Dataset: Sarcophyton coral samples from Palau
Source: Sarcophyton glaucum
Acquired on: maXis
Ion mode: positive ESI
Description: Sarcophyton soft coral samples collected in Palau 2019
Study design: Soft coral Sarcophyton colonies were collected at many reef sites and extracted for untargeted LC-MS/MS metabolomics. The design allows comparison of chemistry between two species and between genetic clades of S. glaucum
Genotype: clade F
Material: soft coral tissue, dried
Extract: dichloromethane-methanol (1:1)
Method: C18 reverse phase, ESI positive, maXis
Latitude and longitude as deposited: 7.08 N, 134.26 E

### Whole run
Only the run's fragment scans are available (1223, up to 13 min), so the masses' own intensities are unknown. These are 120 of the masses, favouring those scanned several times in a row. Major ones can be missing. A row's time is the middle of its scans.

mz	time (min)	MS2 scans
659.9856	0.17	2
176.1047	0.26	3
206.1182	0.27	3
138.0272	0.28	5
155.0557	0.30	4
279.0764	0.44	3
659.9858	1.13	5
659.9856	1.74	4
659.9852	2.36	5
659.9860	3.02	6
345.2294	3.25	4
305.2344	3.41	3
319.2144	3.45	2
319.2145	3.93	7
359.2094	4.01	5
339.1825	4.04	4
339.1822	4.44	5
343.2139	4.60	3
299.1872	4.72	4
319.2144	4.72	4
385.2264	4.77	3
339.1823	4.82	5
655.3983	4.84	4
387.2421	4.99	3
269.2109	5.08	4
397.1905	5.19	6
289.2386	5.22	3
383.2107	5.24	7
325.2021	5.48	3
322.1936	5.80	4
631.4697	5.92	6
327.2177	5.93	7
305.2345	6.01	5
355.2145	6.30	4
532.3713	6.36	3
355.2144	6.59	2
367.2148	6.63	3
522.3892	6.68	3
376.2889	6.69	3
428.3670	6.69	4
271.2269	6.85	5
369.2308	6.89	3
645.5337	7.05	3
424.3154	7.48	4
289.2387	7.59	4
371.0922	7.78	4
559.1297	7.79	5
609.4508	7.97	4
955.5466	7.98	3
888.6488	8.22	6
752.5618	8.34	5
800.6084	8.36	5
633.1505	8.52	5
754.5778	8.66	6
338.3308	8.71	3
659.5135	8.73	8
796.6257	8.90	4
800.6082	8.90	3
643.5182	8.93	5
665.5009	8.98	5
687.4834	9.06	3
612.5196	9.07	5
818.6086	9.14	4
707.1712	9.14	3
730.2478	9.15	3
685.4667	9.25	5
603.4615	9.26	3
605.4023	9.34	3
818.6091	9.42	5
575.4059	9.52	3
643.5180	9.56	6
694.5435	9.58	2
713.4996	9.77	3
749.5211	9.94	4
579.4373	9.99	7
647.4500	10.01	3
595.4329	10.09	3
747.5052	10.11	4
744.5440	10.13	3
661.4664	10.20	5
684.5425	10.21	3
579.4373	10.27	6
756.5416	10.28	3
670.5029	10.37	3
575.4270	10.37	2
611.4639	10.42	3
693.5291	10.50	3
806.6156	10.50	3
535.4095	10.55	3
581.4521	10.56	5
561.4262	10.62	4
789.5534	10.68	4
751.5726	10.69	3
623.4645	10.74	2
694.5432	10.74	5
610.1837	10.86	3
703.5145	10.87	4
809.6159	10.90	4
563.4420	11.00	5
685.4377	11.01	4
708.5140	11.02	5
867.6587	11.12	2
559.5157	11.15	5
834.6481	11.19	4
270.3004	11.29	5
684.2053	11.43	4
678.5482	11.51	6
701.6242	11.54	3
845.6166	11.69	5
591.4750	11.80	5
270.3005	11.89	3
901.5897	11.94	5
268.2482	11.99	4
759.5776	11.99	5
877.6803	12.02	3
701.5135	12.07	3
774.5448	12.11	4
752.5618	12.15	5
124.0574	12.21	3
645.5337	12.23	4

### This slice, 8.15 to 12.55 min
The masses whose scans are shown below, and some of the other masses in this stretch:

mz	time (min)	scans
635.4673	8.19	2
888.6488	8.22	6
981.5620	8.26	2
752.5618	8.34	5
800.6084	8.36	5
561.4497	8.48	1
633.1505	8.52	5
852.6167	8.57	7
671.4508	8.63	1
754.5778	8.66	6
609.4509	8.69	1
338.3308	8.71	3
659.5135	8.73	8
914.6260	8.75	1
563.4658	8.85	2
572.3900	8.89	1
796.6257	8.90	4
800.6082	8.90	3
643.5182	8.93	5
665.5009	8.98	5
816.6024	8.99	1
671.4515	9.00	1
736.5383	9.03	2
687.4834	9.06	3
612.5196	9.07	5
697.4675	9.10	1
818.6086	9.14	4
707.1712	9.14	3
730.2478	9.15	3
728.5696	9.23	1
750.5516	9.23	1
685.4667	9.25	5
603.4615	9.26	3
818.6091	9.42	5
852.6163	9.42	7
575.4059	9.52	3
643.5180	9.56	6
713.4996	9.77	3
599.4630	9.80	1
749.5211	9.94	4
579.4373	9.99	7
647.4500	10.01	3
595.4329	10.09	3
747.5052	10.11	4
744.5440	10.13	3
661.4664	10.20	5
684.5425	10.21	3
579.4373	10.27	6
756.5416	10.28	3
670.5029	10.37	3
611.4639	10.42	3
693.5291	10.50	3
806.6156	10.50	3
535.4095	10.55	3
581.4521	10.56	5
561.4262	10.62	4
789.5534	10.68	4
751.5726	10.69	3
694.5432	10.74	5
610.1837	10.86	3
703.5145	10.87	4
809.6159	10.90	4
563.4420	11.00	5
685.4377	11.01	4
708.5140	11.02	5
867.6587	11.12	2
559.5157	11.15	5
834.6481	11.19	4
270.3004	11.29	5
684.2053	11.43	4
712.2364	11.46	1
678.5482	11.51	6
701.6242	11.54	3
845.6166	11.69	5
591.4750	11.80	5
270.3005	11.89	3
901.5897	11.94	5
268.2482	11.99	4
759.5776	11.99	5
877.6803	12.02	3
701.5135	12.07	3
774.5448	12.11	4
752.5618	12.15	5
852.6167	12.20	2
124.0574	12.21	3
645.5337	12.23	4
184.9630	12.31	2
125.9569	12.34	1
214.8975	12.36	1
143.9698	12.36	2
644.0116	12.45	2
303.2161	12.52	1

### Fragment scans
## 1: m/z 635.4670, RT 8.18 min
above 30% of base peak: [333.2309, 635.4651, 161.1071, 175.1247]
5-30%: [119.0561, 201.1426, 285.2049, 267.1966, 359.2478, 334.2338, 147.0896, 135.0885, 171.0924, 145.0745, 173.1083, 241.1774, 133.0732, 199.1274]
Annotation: Low-mass fragments fit 161.1071 C10H13N2+. Formula: undetermined. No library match.

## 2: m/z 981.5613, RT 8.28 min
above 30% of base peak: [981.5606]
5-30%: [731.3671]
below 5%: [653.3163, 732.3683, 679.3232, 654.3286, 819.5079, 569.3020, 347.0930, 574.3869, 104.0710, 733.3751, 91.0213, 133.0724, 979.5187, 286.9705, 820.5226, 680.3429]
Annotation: Losses from the precursor: C6H10O5 to 819.5079. Low-mass fragments fit 104.0710 C4H10NO2+. Formula: undetermined. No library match.

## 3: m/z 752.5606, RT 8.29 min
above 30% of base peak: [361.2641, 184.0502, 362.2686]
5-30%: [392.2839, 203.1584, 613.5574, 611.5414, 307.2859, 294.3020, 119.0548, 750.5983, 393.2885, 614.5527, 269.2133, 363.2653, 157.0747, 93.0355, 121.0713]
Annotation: A weak lead: PE O-38:5, C43H78NO7P, [M+H]+. This scan alone may not settle the call.
Peak assignments: 363.2653 C19H40O4P+ | 611.5414 C41H71O3+ (C2H8NO4P lost) | 613.5574 C41H73O3+ (C2H6NO4P lost) | 614.5527 C40H72NO3+ (C3H7O4P lost)

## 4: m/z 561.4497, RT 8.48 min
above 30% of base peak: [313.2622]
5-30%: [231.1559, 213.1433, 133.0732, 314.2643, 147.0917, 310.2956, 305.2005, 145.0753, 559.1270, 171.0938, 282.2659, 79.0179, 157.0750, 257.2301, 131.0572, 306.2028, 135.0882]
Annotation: Low-mass fragments fit 147.0917 C9H11N2+, 79.0179 C5H3O+. Formula: undetermined. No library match.

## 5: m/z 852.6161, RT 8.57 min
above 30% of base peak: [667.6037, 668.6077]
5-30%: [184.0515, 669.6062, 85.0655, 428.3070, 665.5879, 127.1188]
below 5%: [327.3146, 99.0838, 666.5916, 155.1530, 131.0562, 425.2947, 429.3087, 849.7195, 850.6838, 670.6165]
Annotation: Best ion formula, uncertain: C48H87NO9P+.
Peak assignments: 85.0655 C5H9O+ | 665.5879 C45H77O3+ (C3H10NO6P lost) | 667.6037 C45H79O3+ (C3H8NO6P lost)

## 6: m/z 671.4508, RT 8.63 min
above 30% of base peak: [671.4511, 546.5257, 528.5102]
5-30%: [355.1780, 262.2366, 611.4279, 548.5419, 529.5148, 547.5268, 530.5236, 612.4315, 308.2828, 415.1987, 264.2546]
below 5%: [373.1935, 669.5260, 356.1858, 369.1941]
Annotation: Losses from the precursor: C2H4O2 to 611.4279. Formula: undetermined. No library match.

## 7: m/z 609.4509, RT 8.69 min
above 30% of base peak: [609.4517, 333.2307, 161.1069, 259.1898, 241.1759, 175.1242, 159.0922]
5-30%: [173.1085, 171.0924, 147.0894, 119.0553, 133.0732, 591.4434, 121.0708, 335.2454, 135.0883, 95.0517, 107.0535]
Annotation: Low-mass fragments fit 161.1069 C10H13N2+, 159.0922 C10H11N2+. Formula: undetermined. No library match.

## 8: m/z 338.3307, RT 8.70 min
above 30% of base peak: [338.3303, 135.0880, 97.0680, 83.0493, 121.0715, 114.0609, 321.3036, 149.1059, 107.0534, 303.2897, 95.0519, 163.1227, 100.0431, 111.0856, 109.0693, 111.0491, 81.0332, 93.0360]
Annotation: Losses from the precursor: NH3 to 321.3036. Low-mass fragments fit 83.0493 C5H7O+, 81.0332 C5H5O+. Formula: undetermined. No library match.

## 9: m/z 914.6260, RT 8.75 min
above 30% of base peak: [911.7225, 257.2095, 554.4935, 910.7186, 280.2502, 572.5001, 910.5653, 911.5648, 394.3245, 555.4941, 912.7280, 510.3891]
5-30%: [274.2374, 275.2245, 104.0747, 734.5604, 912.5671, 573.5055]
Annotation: Losses from the precursor: C6H12O6 to 734.5604. Formula: undetermined. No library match.

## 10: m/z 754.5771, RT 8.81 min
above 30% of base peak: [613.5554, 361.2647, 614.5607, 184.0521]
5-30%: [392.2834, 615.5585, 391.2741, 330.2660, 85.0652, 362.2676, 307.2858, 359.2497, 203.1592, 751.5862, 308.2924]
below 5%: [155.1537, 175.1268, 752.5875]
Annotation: Best ion formula, uncertain: C43H81NO7P+.
Peak assignments: 85.0652 C5H9O+ | 613.5554 C41H73O3+ (C2H8NO4P lost)

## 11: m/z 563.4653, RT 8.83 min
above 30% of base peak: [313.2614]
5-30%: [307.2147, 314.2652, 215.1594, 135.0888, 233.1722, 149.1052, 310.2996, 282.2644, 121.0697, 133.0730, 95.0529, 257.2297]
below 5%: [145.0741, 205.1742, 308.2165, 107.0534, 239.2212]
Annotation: Formula candidates: C30H63N2O7+ 0.52. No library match.

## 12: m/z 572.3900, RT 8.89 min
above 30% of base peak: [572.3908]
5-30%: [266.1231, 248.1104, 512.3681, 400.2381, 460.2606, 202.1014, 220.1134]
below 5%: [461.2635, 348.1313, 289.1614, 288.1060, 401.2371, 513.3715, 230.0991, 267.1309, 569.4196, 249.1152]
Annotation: Losses from the precursor: C2H4O2 to 512.3681. Formula: undetermined. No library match.

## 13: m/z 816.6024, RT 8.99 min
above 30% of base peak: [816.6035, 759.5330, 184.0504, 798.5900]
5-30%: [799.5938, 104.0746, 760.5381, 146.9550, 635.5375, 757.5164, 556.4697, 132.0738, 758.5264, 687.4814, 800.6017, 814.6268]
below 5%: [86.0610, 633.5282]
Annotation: Losses from the precursor: H2O to 798.5900. Formula: undetermined. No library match.

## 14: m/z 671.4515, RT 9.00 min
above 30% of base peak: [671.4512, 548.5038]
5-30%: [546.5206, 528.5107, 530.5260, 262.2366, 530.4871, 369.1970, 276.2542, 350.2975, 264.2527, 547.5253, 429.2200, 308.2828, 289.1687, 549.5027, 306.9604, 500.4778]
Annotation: Formula: undetermined. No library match.

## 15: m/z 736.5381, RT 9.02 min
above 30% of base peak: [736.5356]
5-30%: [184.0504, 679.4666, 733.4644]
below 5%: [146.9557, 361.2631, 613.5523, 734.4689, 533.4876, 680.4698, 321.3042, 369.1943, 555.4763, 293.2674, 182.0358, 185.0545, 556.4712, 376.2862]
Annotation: Best ion formula, uncertain: C40H75NNaO9+. This ion alone may not settle the call.

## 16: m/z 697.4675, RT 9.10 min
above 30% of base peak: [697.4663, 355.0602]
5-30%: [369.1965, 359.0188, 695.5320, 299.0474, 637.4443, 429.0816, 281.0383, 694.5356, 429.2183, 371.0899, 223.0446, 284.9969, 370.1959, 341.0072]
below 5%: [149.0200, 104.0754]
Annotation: Losses from the precursor: C2H4O2 to 637.4443. Formula candidates: C34H69N2O10S+ 0.10. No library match.

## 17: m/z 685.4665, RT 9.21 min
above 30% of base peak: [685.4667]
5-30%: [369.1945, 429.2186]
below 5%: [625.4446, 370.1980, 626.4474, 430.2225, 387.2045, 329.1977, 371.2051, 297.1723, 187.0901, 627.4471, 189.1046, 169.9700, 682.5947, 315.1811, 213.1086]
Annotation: Best ion formula, uncertain: C39H66NaO8+. This scan alone may not settle the call.

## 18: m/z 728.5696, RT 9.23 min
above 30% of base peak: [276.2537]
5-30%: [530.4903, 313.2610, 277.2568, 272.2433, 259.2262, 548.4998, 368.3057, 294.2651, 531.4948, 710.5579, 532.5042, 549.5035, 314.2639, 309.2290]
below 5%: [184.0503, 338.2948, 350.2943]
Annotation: Likely the lipid HexCer 35:2;O3 (C41H77NO9, [M+H]+). This scan alone may not settle the call.
Peak assignments: 259.2262 C15H31O3+ | 276.2537 C15H34NO3+ | 710.5579 C41H76NO8+ (H2O lost)

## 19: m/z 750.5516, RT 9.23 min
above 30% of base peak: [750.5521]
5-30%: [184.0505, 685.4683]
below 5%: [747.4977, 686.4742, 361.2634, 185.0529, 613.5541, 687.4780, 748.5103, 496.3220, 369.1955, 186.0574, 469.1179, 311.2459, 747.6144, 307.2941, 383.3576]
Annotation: Appears at about the same time as scan 18, and together they fit one molecule, C41H77NO9, as [M+H]+ there and [M+Na]+ here. The ion is then C41H77NNaO9+.

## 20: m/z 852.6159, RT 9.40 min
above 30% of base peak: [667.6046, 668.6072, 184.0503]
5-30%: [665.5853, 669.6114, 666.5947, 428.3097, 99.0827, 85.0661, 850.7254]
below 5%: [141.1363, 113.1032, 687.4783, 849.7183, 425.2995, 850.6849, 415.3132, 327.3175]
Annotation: Best ion formula, uncertain: C48H87NO9P+.
Peak assignments: 666.5947 C41H81NO3P+ (C7H6O6 lost) | 667.6046 C45H79O3+ (C3H8NO6P lost)

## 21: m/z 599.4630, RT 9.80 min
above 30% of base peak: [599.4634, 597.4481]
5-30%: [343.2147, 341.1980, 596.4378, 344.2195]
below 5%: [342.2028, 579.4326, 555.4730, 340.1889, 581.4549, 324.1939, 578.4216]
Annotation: Formula candidates: C33H63N2O7+ 0.51. The first would be C33H62N2O7 as [M+H]+. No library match.

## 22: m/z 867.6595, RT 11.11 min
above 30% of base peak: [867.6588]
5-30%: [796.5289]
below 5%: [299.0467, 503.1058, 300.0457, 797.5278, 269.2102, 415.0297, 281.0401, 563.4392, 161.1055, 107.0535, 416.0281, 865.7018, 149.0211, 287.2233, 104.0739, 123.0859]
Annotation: Formula: undetermined. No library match.

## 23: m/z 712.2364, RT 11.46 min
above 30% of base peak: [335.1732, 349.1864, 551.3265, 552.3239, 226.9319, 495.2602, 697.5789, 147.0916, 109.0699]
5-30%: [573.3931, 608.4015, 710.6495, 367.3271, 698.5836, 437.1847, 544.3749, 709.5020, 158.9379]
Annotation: Low-mass fragments fit 147.0916 C9H11N2+. Formula: undetermined. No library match.

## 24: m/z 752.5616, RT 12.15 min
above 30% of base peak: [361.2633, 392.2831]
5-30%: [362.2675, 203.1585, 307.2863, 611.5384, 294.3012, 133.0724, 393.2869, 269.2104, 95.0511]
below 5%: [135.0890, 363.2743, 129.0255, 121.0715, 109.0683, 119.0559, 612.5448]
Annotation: Best ion formula, uncertain: C43H79NO7P+. This scan alone may not settle the call.

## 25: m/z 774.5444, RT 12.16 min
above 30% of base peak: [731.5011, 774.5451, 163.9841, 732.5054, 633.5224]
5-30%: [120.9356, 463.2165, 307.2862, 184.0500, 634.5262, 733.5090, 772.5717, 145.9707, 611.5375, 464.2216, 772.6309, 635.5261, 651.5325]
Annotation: A weak lead: PE O-38:5, C43H78NO7P, [M+Na]+. This ion alone may not settle the call.
Peak assignments: 731.5011 C41H73NaO7P+ (C2H5N lost) | 774.5451 C43H78NNaO7P+ precursor

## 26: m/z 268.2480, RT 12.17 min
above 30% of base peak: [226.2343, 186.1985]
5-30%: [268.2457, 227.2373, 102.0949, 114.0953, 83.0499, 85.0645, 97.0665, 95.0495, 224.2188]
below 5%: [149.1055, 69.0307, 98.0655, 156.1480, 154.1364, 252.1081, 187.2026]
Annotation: Formula: undetermined. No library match.

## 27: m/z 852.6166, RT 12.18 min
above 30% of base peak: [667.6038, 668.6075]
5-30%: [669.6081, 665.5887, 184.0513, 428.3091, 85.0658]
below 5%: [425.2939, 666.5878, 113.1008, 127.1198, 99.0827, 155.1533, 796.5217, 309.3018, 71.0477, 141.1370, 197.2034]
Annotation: Best ion formula, uncertain: C48H87NO9P+.
Peak assignments: 85.0658 C5H9O+ | 665.5887 C45H77O3+ (C3H10NO6P lost) | 667.6038 C45H79O3+ (C3H8NO6P lost)

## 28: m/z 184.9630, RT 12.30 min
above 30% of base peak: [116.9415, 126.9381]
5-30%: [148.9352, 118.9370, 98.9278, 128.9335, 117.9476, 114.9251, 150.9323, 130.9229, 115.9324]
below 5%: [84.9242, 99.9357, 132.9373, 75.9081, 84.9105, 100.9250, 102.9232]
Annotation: Reads as inorganic or metal-containing ion.

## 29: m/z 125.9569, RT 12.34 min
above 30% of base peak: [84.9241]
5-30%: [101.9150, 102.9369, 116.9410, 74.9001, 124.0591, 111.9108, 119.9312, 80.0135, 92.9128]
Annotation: Reads as inorganic or metal-containing ion.

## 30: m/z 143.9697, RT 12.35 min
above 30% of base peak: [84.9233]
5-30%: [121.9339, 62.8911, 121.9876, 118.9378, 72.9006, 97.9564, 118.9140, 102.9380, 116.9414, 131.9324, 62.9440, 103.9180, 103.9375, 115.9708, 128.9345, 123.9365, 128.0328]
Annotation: Reads as inorganic or metal-containing ion.

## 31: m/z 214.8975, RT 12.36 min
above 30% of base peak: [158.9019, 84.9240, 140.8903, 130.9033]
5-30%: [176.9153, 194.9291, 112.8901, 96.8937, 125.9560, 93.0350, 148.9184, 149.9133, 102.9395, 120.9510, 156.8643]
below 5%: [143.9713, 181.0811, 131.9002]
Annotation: Reads as inorganic or metal-containing ion.

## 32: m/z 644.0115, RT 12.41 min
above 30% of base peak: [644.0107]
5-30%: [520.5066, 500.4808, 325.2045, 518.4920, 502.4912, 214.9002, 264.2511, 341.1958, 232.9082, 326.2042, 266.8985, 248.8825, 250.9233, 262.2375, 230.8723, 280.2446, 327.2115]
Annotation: Reads as inorganic or metal-containing ion. This scan alone may not settle the call.

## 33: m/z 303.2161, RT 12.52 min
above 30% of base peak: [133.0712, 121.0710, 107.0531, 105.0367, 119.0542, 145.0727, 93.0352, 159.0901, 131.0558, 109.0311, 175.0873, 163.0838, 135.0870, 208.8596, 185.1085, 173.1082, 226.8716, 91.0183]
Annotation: Formula: undetermined. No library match.

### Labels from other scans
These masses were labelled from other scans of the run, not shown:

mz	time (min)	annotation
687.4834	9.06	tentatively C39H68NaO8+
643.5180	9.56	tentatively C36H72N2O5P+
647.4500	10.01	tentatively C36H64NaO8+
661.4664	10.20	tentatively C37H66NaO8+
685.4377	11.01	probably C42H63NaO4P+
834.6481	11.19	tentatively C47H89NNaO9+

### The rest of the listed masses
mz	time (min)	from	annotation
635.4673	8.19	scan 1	unassigned
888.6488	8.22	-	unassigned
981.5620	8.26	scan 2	unassigned
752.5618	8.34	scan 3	tentatively PE O-38:5, C43H78NO7P [M+H]+
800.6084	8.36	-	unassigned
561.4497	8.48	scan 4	unassigned
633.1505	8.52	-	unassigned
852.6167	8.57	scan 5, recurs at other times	tentatively C48H87NO9P+ (perhaps background, or a peak's tail)
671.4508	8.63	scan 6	unassigned
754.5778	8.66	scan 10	tentatively C43H81NO7P+
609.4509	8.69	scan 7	unassigned
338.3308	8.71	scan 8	unassigned
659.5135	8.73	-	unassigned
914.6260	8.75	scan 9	unassigned
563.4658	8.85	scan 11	unassigned
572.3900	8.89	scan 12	unassigned
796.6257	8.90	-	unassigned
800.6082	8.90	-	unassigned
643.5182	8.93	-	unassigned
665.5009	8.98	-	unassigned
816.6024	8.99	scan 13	unassigned
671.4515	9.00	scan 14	unassigned
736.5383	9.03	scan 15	tentatively C40H75NNaO9+
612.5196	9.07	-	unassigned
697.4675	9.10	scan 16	unassigned
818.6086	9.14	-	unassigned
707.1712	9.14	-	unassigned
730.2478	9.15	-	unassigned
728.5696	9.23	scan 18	likely HexCer 35:2;O3, C41H77NO9 [M+H]+
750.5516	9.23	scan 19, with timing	probably [M+Na]+ of the molecule that gives 728.5696 (likely HexCer 35:2;O3)
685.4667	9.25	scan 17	tentatively C39H66NaO8+
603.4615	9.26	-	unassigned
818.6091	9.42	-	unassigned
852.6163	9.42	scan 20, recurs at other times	tentatively C48H87NO9P+ (perhaps background, or a peak's tail)
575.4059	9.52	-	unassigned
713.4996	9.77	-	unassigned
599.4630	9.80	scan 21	unassigned
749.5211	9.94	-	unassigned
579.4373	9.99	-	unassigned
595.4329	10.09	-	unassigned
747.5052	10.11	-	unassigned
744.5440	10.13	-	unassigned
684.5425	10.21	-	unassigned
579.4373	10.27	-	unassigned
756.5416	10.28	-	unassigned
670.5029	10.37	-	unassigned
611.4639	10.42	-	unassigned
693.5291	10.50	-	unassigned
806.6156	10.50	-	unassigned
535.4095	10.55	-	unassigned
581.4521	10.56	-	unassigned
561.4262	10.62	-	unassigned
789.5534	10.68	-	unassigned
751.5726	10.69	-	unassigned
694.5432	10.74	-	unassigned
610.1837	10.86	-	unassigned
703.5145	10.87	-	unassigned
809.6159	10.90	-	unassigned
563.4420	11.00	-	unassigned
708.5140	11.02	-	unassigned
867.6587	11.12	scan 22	unassigned
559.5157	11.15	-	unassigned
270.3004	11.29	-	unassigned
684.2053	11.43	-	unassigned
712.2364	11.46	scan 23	unassigned
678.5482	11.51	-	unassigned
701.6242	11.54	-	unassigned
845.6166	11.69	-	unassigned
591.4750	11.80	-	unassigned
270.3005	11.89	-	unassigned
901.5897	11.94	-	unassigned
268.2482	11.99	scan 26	unassigned
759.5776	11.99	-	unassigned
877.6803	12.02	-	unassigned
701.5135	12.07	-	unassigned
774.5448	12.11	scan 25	tentatively PE O-38:5, C43H78NO7P [M+Na]+
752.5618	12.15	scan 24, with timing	probably [M+H]+ of the molecule that gives 774.5448 (tentatively PE O-38:5)
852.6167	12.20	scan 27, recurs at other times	tentatively C48H87NO9P+ (perhaps background, or a peak's tail)
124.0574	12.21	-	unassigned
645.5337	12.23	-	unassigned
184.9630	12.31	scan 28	probably an inorganic or metal-containing ion
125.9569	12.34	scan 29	probably an inorganic or metal-containing ion
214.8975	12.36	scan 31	probably an inorganic or metal-containing ion
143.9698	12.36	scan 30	probably an inorganic or metal-containing ion
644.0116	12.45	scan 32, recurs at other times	probably an inorganic or metal-containing ion (perhaps background, or a peak's tail)
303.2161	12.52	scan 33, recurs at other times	unassigned (perhaps background, or a peak's tail)

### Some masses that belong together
- At 9.23 min, 2 masses probably come from one molecule, likely HexCer 35:2;O3 (C41H77NO9): 728.5696 [M+H]+ and 750.5516 [M+Na]+.
- At 12.11 min, 2 masses probably come from one molecule, tentatively PE O-38:5 (C43H78NO7P): 774.5448 [M+Na]+ and 752.5618 [M+H]+.